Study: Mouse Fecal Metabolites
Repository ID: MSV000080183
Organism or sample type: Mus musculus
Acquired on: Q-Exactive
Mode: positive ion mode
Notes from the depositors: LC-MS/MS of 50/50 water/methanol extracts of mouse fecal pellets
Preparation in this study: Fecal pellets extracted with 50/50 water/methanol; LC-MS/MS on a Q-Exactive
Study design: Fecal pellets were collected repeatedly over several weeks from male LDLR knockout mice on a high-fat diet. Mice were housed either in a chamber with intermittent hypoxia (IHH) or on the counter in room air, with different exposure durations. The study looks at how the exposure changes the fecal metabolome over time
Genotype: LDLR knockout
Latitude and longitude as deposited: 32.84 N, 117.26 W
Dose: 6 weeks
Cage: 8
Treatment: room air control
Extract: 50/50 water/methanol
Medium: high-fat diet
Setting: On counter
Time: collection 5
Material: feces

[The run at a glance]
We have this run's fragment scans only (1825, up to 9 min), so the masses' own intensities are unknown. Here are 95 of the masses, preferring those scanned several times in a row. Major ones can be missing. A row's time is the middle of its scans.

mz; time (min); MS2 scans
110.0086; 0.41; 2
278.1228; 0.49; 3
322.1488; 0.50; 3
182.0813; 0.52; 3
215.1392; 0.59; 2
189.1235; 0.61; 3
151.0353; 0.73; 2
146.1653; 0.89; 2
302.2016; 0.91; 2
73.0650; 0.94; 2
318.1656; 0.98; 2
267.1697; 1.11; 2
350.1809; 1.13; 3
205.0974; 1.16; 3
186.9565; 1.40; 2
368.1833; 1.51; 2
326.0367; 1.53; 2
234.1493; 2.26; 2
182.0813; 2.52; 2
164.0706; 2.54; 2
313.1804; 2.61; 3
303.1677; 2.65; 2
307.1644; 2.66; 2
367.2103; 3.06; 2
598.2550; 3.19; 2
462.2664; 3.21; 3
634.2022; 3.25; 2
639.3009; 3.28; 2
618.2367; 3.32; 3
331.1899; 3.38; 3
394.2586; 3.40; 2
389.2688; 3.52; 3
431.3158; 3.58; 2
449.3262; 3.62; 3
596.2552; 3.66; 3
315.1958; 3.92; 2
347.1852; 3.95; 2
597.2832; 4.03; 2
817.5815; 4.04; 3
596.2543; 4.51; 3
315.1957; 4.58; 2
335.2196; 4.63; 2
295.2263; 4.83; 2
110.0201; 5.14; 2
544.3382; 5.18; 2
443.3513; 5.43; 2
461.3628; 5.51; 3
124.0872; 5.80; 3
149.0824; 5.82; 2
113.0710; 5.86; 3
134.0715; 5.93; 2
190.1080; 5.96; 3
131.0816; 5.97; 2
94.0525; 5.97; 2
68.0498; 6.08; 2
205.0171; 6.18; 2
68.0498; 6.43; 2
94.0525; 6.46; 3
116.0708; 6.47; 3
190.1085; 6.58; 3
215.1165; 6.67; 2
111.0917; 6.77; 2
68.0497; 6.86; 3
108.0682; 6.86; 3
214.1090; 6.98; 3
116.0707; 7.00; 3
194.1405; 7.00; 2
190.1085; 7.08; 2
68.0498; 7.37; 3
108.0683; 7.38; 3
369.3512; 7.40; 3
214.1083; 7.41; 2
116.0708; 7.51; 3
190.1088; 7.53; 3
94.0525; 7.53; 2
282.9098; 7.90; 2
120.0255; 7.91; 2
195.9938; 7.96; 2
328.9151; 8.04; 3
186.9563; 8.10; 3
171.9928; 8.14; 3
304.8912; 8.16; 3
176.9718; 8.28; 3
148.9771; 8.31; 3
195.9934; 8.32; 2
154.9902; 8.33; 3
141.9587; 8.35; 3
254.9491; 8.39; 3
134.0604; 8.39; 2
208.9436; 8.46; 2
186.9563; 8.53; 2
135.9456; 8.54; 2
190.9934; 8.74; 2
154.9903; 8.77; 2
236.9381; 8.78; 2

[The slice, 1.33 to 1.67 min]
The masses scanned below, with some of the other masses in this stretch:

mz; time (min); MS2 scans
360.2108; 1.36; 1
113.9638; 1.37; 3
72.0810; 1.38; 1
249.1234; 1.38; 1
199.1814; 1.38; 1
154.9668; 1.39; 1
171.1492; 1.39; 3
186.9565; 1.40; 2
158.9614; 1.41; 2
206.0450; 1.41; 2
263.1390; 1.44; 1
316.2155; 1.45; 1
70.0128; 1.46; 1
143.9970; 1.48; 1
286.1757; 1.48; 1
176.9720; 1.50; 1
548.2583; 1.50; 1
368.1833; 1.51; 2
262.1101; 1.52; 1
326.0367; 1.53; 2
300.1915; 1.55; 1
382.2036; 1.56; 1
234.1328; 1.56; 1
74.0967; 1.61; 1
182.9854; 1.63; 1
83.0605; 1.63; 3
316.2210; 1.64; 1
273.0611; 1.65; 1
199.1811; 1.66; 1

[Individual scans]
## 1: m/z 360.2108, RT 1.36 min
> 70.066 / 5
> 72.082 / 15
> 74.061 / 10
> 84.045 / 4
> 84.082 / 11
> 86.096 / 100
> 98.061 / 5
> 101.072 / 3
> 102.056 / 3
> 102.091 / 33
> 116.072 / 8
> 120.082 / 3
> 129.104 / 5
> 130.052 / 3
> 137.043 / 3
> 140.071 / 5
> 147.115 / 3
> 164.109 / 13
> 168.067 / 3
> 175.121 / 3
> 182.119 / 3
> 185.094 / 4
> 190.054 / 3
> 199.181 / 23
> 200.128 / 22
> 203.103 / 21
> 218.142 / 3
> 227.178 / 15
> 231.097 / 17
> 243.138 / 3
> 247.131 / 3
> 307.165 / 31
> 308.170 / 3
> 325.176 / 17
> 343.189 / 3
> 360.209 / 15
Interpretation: Tentatively Leu-Ile-Asp, CCC(C)C(NC(=O)C(N)CC(C)C)C(=O)NC(CC(=O)O)C(=O)O or a related isomer (C16H29N3O6, [M+H]+). (p = 0.50).
Peaks:
  m/z 360.209 C16H30N3O6+ (precursor)
  m/z 325.176 C16H25N2O5+ (loss of H2O + NH3)
  m/z 307.165 C16H23N2O4+ (loss of 2 H2O + NH3)
  m/z 231.097 C9H15N2O5+
  m/z 203.103 C8H15N2O4+
  m/z 200.128 C10H18NO3+
  m/z 199.181 C11H23N2O+
  m/z 140.071 C7H10NO2+
  m/z 116.072 C5H10NO2+
  m/z 102.091 C5H12NO+
  m/z 98.061 C5H8NO+
  m/z 86.096 C5H12N+
  m/z 84.082 C5H10N+
  m/z 84.045 C4H6NO+
  m/z 74.061 C3H8NO+
  m/z 72.082 C4H10N+
  m/z 70.066 C4H8N+

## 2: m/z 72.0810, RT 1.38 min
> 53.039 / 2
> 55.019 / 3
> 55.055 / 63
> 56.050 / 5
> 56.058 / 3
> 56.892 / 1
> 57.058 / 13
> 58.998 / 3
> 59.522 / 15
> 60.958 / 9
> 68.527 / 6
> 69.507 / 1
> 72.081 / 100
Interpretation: The ion is C4H10N+. Possibly formed in the source. (p = 1.00).
Peaks:
  m/z 72.081 C4H10N+ (precursor)
  m/z 56.050 C3H6N+ (loss of CH4)
  m/z 55.055 C4H7+ (loss of NH3)

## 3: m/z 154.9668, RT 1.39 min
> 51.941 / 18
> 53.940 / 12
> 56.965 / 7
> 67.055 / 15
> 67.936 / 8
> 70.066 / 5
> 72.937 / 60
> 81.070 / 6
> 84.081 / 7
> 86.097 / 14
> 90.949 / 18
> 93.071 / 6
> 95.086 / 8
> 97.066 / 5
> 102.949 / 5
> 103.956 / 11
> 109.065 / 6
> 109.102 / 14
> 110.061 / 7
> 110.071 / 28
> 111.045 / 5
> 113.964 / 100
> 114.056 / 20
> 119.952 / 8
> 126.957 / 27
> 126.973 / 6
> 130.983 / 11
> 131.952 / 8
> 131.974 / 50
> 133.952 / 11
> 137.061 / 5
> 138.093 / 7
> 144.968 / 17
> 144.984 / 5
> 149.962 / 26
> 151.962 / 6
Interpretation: Likely inorganic or metal-containing ion. (p = 0.80)

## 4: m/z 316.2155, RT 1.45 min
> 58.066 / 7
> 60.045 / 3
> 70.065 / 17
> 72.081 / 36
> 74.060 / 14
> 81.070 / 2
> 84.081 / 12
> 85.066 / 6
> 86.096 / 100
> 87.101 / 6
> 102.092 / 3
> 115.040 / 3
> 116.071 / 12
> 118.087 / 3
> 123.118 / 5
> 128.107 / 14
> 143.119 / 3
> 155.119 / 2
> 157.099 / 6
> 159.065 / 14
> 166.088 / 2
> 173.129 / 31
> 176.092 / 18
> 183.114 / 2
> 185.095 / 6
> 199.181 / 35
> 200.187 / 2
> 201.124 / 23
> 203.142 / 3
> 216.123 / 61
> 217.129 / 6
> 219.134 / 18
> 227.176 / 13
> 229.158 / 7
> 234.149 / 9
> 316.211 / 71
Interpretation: By mass alone: 123.118 C9H15+, 116.071 C5H10NO2+, 86.096 C5H12N+, 85.066 C5H9O+, 84.081 C5H10N+, 74.060 C3H8NO+, 72.081 C4H10N+, 70.065 C4H8N+, 58.066 C3H8N+. Often a marker: 86.096 (leucine or isoleucine immonium), 70.065 (proline immonium); isomers are possible.

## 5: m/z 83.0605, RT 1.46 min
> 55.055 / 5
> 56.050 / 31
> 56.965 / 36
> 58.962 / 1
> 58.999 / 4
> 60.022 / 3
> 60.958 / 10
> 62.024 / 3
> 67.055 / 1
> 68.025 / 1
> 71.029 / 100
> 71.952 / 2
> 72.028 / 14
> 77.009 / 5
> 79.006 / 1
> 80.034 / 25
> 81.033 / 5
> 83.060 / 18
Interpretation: Best ion formula, uncertain: C4H7N2+. The call may need more than this one scan. Some main peaks are unassigned, so the spectrum may be mixed.

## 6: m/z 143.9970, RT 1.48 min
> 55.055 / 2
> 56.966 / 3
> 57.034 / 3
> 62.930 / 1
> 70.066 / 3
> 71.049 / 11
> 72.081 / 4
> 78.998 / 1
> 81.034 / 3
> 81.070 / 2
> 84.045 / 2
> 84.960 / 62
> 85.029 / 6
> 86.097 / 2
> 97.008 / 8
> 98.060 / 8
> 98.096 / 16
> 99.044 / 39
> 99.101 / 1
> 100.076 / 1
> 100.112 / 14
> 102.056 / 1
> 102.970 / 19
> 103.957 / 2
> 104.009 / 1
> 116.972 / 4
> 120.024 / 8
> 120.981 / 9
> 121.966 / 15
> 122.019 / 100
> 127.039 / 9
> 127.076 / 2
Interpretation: Likely inorganic or metal-containing ion. A better scan would help confirm this. (p = 0.78)

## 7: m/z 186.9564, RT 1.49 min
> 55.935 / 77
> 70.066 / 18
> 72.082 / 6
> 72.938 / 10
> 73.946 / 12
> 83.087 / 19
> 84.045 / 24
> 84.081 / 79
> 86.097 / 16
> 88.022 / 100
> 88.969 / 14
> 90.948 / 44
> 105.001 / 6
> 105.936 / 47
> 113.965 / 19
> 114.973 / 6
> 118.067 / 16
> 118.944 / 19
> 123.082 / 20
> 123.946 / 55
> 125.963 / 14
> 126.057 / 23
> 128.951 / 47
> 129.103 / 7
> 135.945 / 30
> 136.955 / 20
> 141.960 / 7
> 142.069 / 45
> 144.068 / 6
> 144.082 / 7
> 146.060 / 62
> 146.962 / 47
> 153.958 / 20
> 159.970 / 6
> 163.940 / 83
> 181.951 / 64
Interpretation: Reads as iron adduct ion (FeC4H5NO4+). (p = 0.92)

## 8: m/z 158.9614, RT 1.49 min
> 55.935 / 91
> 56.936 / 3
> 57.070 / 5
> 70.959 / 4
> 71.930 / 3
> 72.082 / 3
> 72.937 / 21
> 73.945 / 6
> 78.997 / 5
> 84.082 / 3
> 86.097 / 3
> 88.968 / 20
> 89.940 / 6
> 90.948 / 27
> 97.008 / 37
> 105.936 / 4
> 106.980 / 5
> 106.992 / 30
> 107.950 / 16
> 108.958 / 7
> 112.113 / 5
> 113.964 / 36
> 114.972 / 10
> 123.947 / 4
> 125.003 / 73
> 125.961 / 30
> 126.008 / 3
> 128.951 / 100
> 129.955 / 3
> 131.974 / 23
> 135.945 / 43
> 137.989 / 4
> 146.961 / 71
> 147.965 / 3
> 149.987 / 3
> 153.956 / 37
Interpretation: Likely salt cluster ion. (p = 0.80)

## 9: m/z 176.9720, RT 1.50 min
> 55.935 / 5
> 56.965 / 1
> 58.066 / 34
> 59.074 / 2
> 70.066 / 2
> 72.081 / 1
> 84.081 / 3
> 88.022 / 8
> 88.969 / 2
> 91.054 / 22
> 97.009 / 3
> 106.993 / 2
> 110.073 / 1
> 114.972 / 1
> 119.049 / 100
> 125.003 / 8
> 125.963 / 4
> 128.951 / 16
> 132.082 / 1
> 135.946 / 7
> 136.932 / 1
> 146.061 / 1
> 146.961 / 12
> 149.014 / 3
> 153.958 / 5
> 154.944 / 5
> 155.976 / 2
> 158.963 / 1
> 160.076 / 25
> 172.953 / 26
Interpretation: Likely inorganic or metal-containing ion. A better scan would help confirm this. (p = 0.78)

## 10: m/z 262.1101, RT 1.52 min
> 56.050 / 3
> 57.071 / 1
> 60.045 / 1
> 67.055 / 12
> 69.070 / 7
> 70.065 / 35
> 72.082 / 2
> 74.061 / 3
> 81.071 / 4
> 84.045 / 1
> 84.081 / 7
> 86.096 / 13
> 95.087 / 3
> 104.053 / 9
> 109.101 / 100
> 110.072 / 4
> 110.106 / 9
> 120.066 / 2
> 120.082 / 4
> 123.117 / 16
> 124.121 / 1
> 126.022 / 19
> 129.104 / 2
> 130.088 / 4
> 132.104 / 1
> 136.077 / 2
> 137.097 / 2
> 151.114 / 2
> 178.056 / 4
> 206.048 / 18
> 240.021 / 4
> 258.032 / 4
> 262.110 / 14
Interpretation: Best ion formula, uncertain: C11H20NO4S+. (p = 0.73).
Peaks:
  m/z 262.110 C11H20NO4S+ (precursor)
  m/z 206.048 C7H12NO4S+ (loss of C4H8)
  m/z 126.022 C2H8NO3S+
  m/z 123.117 C9H15+
  m/z 109.101 C8H13+
  m/z 104.053 C4H10NS+
  m/z 86.096 C5H12N+
  m/z 84.081 C5H10N+
  m/z 81.071 C6H9+
  m/z 70.065 C4H8N+
  m/z 69.070 C5H9+
  m/z 67.055 C5H7+

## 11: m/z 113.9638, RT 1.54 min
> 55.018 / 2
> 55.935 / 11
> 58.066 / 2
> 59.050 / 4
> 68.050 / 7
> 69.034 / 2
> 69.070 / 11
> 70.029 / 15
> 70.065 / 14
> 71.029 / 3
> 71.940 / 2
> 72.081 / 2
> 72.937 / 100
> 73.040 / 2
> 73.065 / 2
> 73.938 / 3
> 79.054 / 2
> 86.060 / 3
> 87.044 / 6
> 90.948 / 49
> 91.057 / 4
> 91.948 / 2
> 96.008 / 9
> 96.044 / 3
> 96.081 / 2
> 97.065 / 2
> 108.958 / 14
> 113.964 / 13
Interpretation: Reads as iron adduct ion (FeC2H4NO+). (p = 0.97)

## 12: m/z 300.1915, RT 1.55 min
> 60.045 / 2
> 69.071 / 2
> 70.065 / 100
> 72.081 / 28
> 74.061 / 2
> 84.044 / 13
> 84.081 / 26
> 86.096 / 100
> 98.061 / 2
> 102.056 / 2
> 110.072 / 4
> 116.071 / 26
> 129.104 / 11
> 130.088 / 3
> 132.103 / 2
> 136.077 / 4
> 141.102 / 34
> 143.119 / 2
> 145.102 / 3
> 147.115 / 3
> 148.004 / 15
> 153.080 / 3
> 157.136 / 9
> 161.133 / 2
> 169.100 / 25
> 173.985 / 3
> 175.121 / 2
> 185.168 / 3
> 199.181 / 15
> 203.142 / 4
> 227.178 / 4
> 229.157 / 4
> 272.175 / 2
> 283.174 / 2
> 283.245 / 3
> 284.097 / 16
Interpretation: Tentatively Ala-Pro-Ile, CCC(C)C(NC(=O)C1CCCN1C(=O)C(C)N)C(=O)O or a related isomer (C14H25N3O4, [M+H]+). (p = 0.51). Likely class: Carboxylic acids and derivatives.
Candidates for C14H25N3O4 [M+H]+, with the chance of each:
  10% Ala-Pro-Ile, CCC(C)C(NC(=O)C1CCCN1C(=O)C(C)N)C(=O)O
  5% Ala-Pro-Leu, CC(C)CC(NC(=O)C1CCCN1C(=O)C(C)N)C(=O)O
  85% other
Peaks:
  m/z 199.181 C11H23N2O+
  m/z 141.102 C7H13N2O+
  m/z 116.071 C5H10NO2+
  m/z 86.096 C5H12N+
  m/z 84.081 C5H10N+
  m/z 84.044 C4H6NO+
  m/z 72.081 C4H10N+
  m/z 70.065 C4H8N+

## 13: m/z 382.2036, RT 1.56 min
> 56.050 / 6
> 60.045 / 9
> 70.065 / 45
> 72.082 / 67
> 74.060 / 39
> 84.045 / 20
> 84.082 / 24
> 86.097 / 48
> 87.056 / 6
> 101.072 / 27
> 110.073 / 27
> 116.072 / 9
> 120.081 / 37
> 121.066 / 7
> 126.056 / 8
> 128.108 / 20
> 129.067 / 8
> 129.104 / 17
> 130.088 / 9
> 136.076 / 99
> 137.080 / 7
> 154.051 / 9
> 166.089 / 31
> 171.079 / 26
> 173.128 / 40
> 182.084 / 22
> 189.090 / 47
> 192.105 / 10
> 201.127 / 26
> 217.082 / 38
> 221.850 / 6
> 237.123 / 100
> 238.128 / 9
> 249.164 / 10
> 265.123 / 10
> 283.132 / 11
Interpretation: By mass alone: 126.056 C6H8NO2+, 121.066 C8H9O+, 120.081 C8H10N+, 101.072 C4H9N2O+, 87.056 C3H7N2O+, 86.097 C5H12N+, 84.082 C5H10N+, 84.045 C4H6NO+, 74.060 C3H8NO+, 72.082 C4H10N+, 70.065 C4H8N+, 60.045 C2H6NO+, 56.050 C3H6N+. Often a marker: 120.081 (phenylalanine immonium), 86.097 (leucine or isoleucine immonium), 84.082 (lysine or pipecolate immonium); isomers are possible.

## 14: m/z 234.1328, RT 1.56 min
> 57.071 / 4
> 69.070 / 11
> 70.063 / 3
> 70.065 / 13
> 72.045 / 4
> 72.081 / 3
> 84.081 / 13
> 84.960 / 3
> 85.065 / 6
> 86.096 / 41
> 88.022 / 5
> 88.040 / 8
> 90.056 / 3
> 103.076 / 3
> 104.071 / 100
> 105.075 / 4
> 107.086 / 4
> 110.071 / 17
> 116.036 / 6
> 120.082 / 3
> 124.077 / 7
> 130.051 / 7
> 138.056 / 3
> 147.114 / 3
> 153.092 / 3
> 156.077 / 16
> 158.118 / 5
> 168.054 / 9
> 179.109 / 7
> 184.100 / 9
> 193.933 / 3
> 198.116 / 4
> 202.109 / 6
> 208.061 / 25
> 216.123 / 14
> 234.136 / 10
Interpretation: Tentatively Methyl pantothenate, COC(=O)CCNC(=O)C(O)C(C)(C)CO (C10H19NO5, [M+H]+). (p = 0.53). Likely class: Carboxylic acids and derivatives.
Candidates for C10H19NO5 [M+H]+, with the chance of each:
  53% Methyl pantothenate, COC(=O)CCNC(=O)C(O)C(C)(C)CO
  3% CC(CC(=O)O)NC(=O)C(O)C(C)(C)CO
  44% other
Peaks:
  m/z 234.136 C10H20NO5+ (precursor)
  m/z 216.123 C10H18NO4+ (loss of H2O)
  m/z 158.118 C8H16NO2+ (loss of C2H4O3)
  m/z 124.077 C7H10NO+
  m/z 104.071 C4H10NO2+
  m/z 88.040 C3H6NO2+
  m/z 86.096 C5H12N+
  m/z 85.065 C5H9O+
  m/z 84.081 C5H10N+
  m/z 70.065 C4H8N+
  m/z 69.070 C5H9+

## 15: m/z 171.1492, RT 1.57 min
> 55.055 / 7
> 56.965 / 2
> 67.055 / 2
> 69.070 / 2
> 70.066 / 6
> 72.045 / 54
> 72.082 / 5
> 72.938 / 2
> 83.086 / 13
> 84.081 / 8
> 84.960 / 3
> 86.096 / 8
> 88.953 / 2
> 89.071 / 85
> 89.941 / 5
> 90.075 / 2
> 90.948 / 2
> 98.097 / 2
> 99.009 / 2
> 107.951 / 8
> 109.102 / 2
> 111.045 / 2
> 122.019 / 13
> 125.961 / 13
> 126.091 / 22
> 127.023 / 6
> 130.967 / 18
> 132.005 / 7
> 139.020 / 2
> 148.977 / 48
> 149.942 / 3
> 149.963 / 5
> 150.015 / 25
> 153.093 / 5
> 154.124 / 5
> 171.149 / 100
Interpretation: Tentatively 3-Cyclohexyl-1,1-dimethylurea, CN(C)C(=O)NC1CCCCC1 (C9H18N2O, [M+H]+). (p = 0.61).
Candidates for C9H18N2O [M+H]+, with the chance of each:
  61% 3-Cyclohexyl-1,1-dimethylurea, CN(C)C(=O)NC1CCCCC1
  39% other
Peaks:
  m/z 171.149 C9H19N2O+ (precursor)
  m/z 126.091 C7H12NO+ (loss of C2H7N)
  m/z 89.071 C3H9N2O+ (loss of C6H10)
  m/z 86.096 C5H12N+ (loss of C4H7NO)
  m/z 84.081 C5H10N+ (loss of C4H9NO)
  m/z 83.086 C6H11+ (loss of C3H8N2O)
  m/z 72.082 C4H10N+ (loss of C5H9NO)
  m/z 72.045 C3H6NO+ (loss of C6H13N)
  m/z 70.066 C4H8N+
  m/z 55.055 C4H7+

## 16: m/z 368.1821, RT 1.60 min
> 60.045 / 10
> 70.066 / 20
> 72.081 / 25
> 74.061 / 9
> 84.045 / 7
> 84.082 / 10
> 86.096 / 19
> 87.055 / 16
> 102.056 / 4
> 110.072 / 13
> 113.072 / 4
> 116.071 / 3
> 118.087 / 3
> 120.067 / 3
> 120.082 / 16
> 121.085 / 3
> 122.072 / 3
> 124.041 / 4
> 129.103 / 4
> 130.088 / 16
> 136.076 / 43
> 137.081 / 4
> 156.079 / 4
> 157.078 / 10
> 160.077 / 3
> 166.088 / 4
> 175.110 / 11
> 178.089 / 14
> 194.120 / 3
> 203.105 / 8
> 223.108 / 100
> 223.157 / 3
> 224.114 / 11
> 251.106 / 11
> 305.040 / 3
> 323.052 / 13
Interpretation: Tentatively Ser-Tyr-Val, CC(C)C(NC(=O)C(Cc1ccc(O)cc1)NC(=O)C(N)CO)C(=O)O or a related isomer (C17H25N3O6, [M+H]+). (p = 0.67).
Peaks:
  m/z 251.106 C15H13N3O+•
  m/z 224.114 C8H18NO6+
  m/z 223.108 C11H15N2O3+
  m/z 175.110 C10H13N3+•
  m/z 136.076 C8H10NO+
  m/z 113.072 C5H9N2O+
  m/z 110.072 C5H8N3+
  m/z 87.055 C3H7N2O+
  m/z 86.096 C5H12N+
  m/z 84.082 C5H10N+
  m/z 84.045 C4H6NO+
  m/z 74.061 C3H8NO+
  m/z 72.081 C4H10N+
  m/z 70.066 C4H8N+
  m/z 60.045 C2H6NO+

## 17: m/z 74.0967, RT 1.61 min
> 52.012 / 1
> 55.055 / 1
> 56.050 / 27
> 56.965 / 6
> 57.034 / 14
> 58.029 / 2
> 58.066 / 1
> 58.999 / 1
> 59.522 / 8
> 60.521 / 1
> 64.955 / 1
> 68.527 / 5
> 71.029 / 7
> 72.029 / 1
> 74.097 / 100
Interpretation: Best ion formula, uncertain: C4H12N+. Possibly formed in the source.

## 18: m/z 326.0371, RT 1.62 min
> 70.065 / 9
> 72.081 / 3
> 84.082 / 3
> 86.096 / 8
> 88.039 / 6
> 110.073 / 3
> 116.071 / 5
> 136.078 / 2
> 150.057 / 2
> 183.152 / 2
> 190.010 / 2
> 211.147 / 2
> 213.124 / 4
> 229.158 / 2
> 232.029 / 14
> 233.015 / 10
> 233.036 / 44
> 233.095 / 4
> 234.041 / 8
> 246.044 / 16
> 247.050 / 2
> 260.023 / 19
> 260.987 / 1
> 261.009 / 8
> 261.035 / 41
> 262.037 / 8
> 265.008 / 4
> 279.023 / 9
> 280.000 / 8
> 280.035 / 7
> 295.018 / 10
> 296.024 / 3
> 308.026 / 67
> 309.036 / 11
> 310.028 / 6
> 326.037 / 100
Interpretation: [M+H]+ of C11H11N5O3S2, probably Urothion, CSc1c(C(O)CO)sc2nc3nc(N)[nH]c(=O)c3nc12. (p = 0.77). Likely class: Pteridines and derivatives.
Candidates for C11H11N5O3S2 [M+H]+, with the chance of each:
  77% Urothion, CSc1c(C(O)CO)sc2nc3nc(N)[nH]c(=O)c3nc12
  23% other
Peaks:
  m/z 326.037 C11H12N5O3S2+ (precursor)
  m/z 309.036 C11H11N5O2S2+•
  m/z 308.026 C11H10N5O2S2+ (loss of H2O)
  m/z 295.018 C10H9N5O2S2+•
  m/z 279.023 C10H9N5OS2+•
  m/z 260.023 C10H6N5O2S+
  m/z 246.044 C10H8N5OS+ (loss of CH4O2S)
  m/z 233.036 C9H7N5OS+•
  m/z 233.015 C6H9N4O2S2+ (loss of C5H3NO)
  m/z 232.029 C9H6N5OS+ (loss of C2H6O2S)
  m/z 88.039 C3H6NO2+
  m/z 70.065 C4H8N+

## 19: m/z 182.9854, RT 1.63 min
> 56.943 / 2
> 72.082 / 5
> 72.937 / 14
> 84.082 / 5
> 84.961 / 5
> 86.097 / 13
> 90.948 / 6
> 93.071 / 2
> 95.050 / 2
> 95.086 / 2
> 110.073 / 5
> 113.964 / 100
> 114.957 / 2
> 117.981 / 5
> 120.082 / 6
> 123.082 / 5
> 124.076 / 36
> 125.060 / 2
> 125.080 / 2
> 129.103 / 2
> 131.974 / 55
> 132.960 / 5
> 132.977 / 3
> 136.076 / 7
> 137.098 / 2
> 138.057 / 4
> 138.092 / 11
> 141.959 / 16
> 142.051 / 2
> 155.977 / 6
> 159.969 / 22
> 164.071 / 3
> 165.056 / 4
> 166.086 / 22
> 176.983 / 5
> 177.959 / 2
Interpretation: Likely inorganic or metal-containing ion. (p = 0.80)

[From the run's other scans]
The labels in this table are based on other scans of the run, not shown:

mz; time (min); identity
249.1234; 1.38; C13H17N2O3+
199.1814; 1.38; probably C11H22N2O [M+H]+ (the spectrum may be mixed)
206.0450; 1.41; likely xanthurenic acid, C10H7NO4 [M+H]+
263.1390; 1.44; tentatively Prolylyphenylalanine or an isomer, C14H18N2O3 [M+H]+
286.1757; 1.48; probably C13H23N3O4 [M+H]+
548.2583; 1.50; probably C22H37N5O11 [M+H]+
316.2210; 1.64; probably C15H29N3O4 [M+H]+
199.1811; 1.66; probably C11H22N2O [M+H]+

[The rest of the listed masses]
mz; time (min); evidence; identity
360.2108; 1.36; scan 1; tentatively Leu-Ile-Asp or an isomer, C16H29N3O6 [M+H]+
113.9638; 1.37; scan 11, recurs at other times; probably an iron adduct ion (perhaps background, or a peak's tail)
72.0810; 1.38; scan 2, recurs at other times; C4H10N+ (perhaps background, or a peak's tail)
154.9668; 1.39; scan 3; probably an inorganic or metal-containing ion
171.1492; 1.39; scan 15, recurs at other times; tentatively 3-Cyclohexyl-1,1-dimethylurea, C9H18N2O [M+H]+ (perhaps background, or a peak's tail)
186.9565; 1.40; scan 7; probably an iron adduct ion
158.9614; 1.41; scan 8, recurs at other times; probably a salt cluster ion (perhaps background, or a peak's tail)
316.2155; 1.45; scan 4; unassigned
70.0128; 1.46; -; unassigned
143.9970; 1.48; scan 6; probably an inorganic or metal-containing ion
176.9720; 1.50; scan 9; probably an inorganic or metal-containing ion
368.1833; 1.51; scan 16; tentatively Ser-Tyr-Val or an isomer, C17H25N3O6 [M+H]+
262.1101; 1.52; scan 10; tentatively C11H20NO4S+
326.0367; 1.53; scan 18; likely Urothion, C11H11N5O3S2 [M+H]+
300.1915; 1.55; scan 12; tentatively Ala-Pro-Ile or an isomer, C14H25N3O4 [M+H]+
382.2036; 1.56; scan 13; unassigned
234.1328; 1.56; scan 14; tentatively Methyl pantothenate, C10H19NO5 [M+H]+
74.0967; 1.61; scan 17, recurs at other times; tentatively C4H12N+ (perhaps background, or a peak's tail)
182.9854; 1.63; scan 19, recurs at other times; probably an inorganic or metal-containing ion (perhaps background, or a peak's tail)
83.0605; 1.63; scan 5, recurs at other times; tentatively C4H7N2+ (the spectrum may be mixed) (perhaps background, or a peak's tail)
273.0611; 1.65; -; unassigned